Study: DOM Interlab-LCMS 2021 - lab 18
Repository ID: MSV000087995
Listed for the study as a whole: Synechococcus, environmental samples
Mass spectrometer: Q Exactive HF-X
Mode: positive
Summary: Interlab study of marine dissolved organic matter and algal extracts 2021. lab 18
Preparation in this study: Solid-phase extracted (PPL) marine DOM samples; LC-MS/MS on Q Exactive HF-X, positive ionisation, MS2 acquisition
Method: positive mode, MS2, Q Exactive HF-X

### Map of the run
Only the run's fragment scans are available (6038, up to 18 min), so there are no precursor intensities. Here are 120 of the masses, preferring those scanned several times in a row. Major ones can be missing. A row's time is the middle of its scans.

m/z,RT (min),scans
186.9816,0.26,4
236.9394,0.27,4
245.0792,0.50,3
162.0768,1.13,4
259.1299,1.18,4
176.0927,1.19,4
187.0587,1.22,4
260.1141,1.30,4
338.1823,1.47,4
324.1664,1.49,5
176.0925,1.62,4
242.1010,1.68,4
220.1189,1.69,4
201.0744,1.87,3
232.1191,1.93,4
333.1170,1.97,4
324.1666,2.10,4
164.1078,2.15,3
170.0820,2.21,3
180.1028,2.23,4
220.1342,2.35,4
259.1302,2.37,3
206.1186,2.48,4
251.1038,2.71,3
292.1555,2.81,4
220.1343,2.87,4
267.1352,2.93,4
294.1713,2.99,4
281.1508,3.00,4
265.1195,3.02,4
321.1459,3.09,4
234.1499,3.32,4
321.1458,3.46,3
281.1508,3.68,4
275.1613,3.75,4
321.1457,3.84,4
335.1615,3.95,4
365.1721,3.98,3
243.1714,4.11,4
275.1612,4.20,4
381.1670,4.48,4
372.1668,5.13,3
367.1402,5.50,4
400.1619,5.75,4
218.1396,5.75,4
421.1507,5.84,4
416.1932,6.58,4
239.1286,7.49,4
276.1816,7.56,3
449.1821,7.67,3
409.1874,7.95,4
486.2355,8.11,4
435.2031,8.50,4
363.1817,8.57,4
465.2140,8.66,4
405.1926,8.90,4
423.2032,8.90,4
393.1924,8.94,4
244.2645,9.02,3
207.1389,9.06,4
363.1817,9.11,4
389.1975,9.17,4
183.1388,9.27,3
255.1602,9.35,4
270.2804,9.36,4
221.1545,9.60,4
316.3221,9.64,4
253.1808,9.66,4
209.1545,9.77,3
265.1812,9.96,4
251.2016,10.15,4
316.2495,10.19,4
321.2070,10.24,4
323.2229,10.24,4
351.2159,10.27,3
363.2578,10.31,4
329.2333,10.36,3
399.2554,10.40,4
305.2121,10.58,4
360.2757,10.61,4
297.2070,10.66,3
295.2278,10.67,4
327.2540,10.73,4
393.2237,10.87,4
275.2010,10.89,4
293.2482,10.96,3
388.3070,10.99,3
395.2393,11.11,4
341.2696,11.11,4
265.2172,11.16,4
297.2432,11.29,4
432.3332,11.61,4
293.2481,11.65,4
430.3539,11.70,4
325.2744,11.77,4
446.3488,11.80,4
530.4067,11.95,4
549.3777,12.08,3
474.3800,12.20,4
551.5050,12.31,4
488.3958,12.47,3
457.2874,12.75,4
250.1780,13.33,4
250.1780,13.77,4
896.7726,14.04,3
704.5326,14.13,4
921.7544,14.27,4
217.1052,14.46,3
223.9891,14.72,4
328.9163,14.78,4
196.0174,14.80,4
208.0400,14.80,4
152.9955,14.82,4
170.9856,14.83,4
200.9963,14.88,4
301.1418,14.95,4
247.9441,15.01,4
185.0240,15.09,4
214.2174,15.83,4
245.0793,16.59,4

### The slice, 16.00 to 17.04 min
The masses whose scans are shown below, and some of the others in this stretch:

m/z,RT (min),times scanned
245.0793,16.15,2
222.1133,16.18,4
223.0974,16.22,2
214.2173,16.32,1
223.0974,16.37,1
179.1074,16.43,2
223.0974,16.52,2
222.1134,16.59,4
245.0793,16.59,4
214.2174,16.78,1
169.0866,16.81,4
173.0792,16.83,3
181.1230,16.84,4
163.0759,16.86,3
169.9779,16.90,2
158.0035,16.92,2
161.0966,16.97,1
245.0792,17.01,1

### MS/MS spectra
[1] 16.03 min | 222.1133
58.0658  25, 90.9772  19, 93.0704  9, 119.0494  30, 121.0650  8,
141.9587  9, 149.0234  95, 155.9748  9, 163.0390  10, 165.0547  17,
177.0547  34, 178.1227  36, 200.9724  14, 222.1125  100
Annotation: The ion is C12H16NO3+.
Peak formulas, by exact mass:
- 58.0658 C3H8N+
- 93.0704 C7H9+
- 119.0494 C8H7O+
- 121.0650 C8H9O+
- 149.0234 C8H5O3+
- 163.0390 C9H7O3+
- 165.0547 C9H9O3+
- 177.0547 C10H9O3+
- 178.1227 C11H16NO+
- 222.1125 precursor
Chance of each structure for C12H16NO3 [M]+:
- 0.10 C[N+](C)(C)CC(=O)c1ccc(C(=O)O)cc1 (in silico)
- 0.03 [2-(1,3-benzodioxol-5-yl)-2-oxoethyl]-trimethylazanium, C[N+](C)(C)CC(=O)c1ccc2c(c1)OCO2
- 0.87 something else

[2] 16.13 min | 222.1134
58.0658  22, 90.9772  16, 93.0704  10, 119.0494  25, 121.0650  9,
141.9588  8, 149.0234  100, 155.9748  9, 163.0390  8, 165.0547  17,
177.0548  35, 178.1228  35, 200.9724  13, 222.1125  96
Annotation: The ion is C12H16NO3+.
Peak formulas, by exact mass:
- 58.0658 C3H8N+
- 93.0704 C7H9+
- 119.0494 C8H7O+
- 121.0650 C8H9O+
- 149.0234 C8H5O3+
- 163.0390 C9H7O3+
- 165.0547 C9H9O3+
- 177.0548 C10H9O3+
- 178.1228 C11H16NO+
- 222.1125 precursor
Chance of each structure for C12H16NO3 [M]+:
- 0.10 C[N+](C)(C)CC(=O)c1ccc(C(=O)O)cc1 (in silico)
- 0.03 [2-(1,3-benzodioxol-5-yl)-2-oxoethyl]-trimethylazanium, C[N+](C)(C)CC(=O)c1ccc2c(c1)OCO2
- 0.87 something else

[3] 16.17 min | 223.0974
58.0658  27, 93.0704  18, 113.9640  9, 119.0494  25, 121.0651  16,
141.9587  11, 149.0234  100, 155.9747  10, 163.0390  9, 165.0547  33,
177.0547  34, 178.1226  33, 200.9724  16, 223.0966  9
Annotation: Likely formula C12H14O4 ([M+H]+, ion C12H15O4+).
Peak formulas, by exact mass:
- 93.0704 C7H9+
- 119.0494 C8H7O+
- 121.0651 C8H9O+
- 149.0234 C8H5O3+
- 163.0390 C9H7O3+
- 165.0547 C9H9O3+
- 177.0547 C10H9O3+
- 223.0966 precursor

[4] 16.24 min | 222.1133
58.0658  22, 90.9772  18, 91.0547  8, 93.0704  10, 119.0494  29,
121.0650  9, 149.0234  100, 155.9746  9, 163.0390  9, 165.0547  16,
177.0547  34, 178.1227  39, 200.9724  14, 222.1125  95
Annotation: The ion is C12H16NO3+.
Peak formulas, by exact mass:
- 58.0658 C3H8N+
- 91.0547 C7H7+
- 93.0704 C7H9+
- 119.0494 C8H7O+
- 121.0650 C8H9O+
- 149.0234 C8H5O3+
- 163.0390 C9H7O3+
- 165.0547 C9H9O3+
- 177.0547 C10H9O3+
- 178.1227 C11H16NO+
- 222.1125 precursor
Chance of each structure for C12H16NO3 [M]+:
- 0.10 C[N+](C)(C)CC(=O)c1ccc(C(=O)O)cc1 (in silico)
- 0.03 [2-(1,3-benzodioxol-5-yl)-2-oxoethyl]-trimethylazanium, C[N+](C)(C)CC(=O)c1ccc2c(c1)OCO2
- 0.87 something else

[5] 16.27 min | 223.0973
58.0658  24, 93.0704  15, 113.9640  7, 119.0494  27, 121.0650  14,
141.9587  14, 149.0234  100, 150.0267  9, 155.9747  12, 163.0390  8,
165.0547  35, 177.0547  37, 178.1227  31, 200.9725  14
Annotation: Likely formula C12H14O4 ([M+H]+, ion C12H15O4+).
Peak formulas, by exact mass:
- 93.0704 C7H9+
- 119.0494 C8H7O+
- 121.0650 C8H9O+
- 149.0234 C8H5O3+
- 163.0390 C9H7O3+
- 165.0547 C9H9O3+
- 177.0547 C10H9O3+

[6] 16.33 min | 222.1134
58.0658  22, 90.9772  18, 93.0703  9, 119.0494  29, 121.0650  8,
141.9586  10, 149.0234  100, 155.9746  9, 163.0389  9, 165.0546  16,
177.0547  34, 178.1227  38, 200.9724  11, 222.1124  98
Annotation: The ion is C12H16NO3+.
Peak formulas, by exact mass:
- 58.0658 C3H8N+
- 93.0703 C7H9+
- 119.0494 C8H7O+
- 121.0650 C8H9O+
- 149.0234 C8H5O3+
- 163.0389 C9H7O3+
- 165.0546 C9H9O3+
- 177.0547 C10H9O3+
- 178.1227 C11H16NO+
- 222.1124 precursor
Chance of each structure for C12H16NO3 [M]+:
- 0.10 C[N+](C)(C)CC(=O)c1ccc(C(=O)O)cc1 (in silico)
- 0.03 [2-(1,3-benzodioxol-5-yl)-2-oxoethyl]-trimethylazanium, C[N+](C)(C)CC(=O)c1ccc2c(c1)OCO2
- 0.87 something else

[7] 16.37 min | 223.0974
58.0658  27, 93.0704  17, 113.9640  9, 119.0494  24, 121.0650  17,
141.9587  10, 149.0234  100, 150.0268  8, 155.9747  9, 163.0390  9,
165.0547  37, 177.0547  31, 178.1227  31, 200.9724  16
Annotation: Likely formula C12H14O4 ([M+H]+, ion C12H15O4+).
Peak formulas, by exact mass:
- 93.0704 C7H9+
- 119.0494 C8H7O+
- 121.0650 C8H9O+
- 149.0234 C8H5O3+
- 163.0390 C9H7O3+
- 165.0547 C9H9O3+
- 177.0547 C10H9O3+

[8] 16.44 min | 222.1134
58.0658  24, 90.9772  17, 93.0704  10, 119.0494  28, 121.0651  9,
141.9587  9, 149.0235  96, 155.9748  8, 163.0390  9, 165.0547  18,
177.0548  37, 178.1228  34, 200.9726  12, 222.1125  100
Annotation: The ion is C12H16NO3+.
Peak formulas, by exact mass:
- 58.0658 C3H8N+
- 93.0704 C7H9+
- 119.0494 C8H7O+
- 121.0651 C8H9O+
- 149.0235 C8H5O3+
- 163.0390 C9H7O3+
- 165.0547 C9H9O3+
- 177.0548 C10H9O3+
- 178.1228 C11H16NO+
- 222.1125 precursor
Chance of each structure for C12H16NO3 [M]+:
- 0.10 C[N+](C)(C)CC(=O)c1ccc(C(=O)O)cc1 (in silico)
- 0.03 [2-(1,3-benzodioxol-5-yl)-2-oxoethyl]-trimethylazanium, C[N+](C)(C)CC(=O)c1ccc2c(c1)OCO2
- 0.87 something else

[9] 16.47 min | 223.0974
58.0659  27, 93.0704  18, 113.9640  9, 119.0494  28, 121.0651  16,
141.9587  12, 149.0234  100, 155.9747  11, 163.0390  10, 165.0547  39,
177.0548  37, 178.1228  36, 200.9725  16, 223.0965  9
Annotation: Likely formula C12H14O4 ([M+H]+, ion C12H15O4+).
Peak formulas, by exact mass:
- 93.0704 C7H9+
- 119.0494 C8H7O+
- 121.0651 C8H9O+
- 149.0234 C8H5O3+
- 163.0390 C9H7O3+
- 165.0547 C9H9O3+
- 177.0548 C10H9O3+
- 223.0965 precursor

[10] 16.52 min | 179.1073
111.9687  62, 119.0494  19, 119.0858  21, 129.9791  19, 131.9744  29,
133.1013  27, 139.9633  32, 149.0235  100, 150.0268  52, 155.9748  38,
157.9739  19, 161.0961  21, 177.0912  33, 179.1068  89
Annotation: Mass differences fit H2O to 161.0961, CH2O2 to 133.1013, C2H4O2 to 119.0858. By mass alone: 133.1013 C10H13+, 119.0858 C9H11+. No formula scored well. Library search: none.

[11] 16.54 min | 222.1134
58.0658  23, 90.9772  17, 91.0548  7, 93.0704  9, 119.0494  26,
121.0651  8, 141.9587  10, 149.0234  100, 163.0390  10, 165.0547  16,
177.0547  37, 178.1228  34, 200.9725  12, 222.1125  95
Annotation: The ion is C12H16NO3+.
Peak formulas, by exact mass:
- 58.0658 C3H8N+
- 91.0548 C7H7+
- 93.0704 C7H9+
- 119.0494 C8H7O+
- 121.0651 C8H9O+
- 149.0234 C8H5O3+
- 163.0390 C9H7O3+
- 165.0547 C9H9O3+
- 177.0547 C10H9O3+
- 178.1228 C11H16NO+
- 222.1125 precursor
Chance of each structure for C12H16NO3 [M]+:
- 0.10 C[N+](C)(C)CC(=O)c1ccc(C(=O)O)cc1 (in silico)
- 0.03 [2-(1,3-benzodioxol-5-yl)-2-oxoethyl]-trimethylazanium, C[N+](C)(C)CC(=O)c1ccc2c(c1)OCO2
- 0.87 something else

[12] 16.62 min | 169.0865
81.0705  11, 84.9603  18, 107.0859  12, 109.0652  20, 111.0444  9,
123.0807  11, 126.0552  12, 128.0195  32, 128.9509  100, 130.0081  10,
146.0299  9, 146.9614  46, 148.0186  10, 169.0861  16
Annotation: Likely formula C9H12O3 ([M+H]+, ion C9H13O3+). Much of the strong signal is not assigned to this ion.

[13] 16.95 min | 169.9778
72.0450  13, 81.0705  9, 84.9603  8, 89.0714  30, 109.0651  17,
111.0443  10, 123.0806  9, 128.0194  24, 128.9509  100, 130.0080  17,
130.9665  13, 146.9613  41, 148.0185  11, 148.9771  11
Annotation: Probably not a sample metabolite as such: iron adduct ion, FeC4H6N2O2+. A better scan would help confirm this.

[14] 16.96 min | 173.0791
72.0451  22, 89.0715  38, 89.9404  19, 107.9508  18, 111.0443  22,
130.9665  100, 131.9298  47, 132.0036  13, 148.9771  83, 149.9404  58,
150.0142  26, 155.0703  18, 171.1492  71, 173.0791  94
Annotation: Best ion formula, uncertain: C6H14NaO4+. The call may need more than this one scan. Much of the strong signal is not assigned to this ion.

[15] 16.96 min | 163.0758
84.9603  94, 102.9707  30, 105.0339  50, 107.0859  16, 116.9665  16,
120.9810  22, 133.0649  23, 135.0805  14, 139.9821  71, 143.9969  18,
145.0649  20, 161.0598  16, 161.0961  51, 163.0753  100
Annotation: Likely formula C10H10O2 ([M+H]+, ion C10H11O2+).

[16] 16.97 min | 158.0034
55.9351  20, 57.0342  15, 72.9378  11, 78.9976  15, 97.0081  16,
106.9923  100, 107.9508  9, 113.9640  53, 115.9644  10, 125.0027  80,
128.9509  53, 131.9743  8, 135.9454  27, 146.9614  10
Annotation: No formula scored well. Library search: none.

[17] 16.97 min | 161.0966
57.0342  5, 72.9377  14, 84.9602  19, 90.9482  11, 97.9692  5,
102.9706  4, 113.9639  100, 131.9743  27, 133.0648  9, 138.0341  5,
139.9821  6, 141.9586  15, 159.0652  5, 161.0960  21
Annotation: Best ion formula, uncertain: C11H13O+. The call may need more than this one scan. Much of the strong signal is not assigned to this ion.

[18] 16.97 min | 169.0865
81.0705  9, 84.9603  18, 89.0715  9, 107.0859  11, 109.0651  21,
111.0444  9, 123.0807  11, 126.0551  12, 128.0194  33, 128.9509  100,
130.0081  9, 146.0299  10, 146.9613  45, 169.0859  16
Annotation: Likely formula C9H12O3 ([M+H]+, ion C9H13O3+). Much of the strong signal is not assigned to this ion.

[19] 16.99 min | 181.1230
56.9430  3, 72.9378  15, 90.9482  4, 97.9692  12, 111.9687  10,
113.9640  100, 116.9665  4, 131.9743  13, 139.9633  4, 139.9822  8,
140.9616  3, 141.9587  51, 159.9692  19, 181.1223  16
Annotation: Best ion formula, uncertain: C11H17O2+. The call may need more than this one scan. Much of the strong signal is not assigned to this ion.

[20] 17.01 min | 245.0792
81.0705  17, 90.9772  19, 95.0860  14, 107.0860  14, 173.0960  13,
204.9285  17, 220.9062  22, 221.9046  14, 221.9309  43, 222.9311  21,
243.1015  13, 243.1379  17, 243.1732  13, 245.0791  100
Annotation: Likely formula C12H14O4 ([M+Na]+, ion C12H14NaO4+).

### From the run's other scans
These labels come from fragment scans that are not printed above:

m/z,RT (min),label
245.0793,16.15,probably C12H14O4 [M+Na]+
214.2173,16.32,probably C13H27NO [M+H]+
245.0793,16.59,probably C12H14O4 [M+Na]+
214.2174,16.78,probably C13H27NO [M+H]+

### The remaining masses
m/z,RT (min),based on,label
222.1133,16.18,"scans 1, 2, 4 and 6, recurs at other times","C12H16NO3+ (perhaps background, or a peak's tail)"
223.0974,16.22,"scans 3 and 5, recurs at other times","probably C12H14O4 [M+H]+ (perhaps background, or a peak's tail)"
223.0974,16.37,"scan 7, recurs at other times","probably C12H14O4 [M+H]+ (perhaps background, or a peak's tail)"
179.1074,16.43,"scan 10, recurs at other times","not assigned (perhaps background, or a peak's tail)"
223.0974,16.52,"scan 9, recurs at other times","probably C12H14O4 [M+H]+ (perhaps background, or a peak's tail)"
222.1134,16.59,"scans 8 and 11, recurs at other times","C12H16NO3+ (perhaps background, or a peak's tail)"
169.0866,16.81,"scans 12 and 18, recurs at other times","probably C9H12O3 [M+H]+ (the spectrum may be mixed) (perhaps background, or a peak's tail)"
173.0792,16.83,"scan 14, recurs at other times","tentatively C6H14NaO4+ (the spectrum may be mixed) (perhaps background, or a peak's tail)"
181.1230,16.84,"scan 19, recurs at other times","tentatively C11H17O2+ (the spectrum may be mixed) (perhaps background, or a peak's tail)"
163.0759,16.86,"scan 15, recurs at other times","probably C10H10O2 [M+H]+ (perhaps background, or a peak's tail)"
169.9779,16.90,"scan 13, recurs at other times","probably an iron adduct ion (perhaps background, or a peak's tail)"
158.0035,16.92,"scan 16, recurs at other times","not assigned (perhaps background, or a peak's tail)"
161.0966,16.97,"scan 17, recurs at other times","tentatively C11H13O+ (the spectrum may be mixed) (perhaps background, or a peak's tail)"
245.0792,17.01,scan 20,probably C12H14O4 [M+Na]+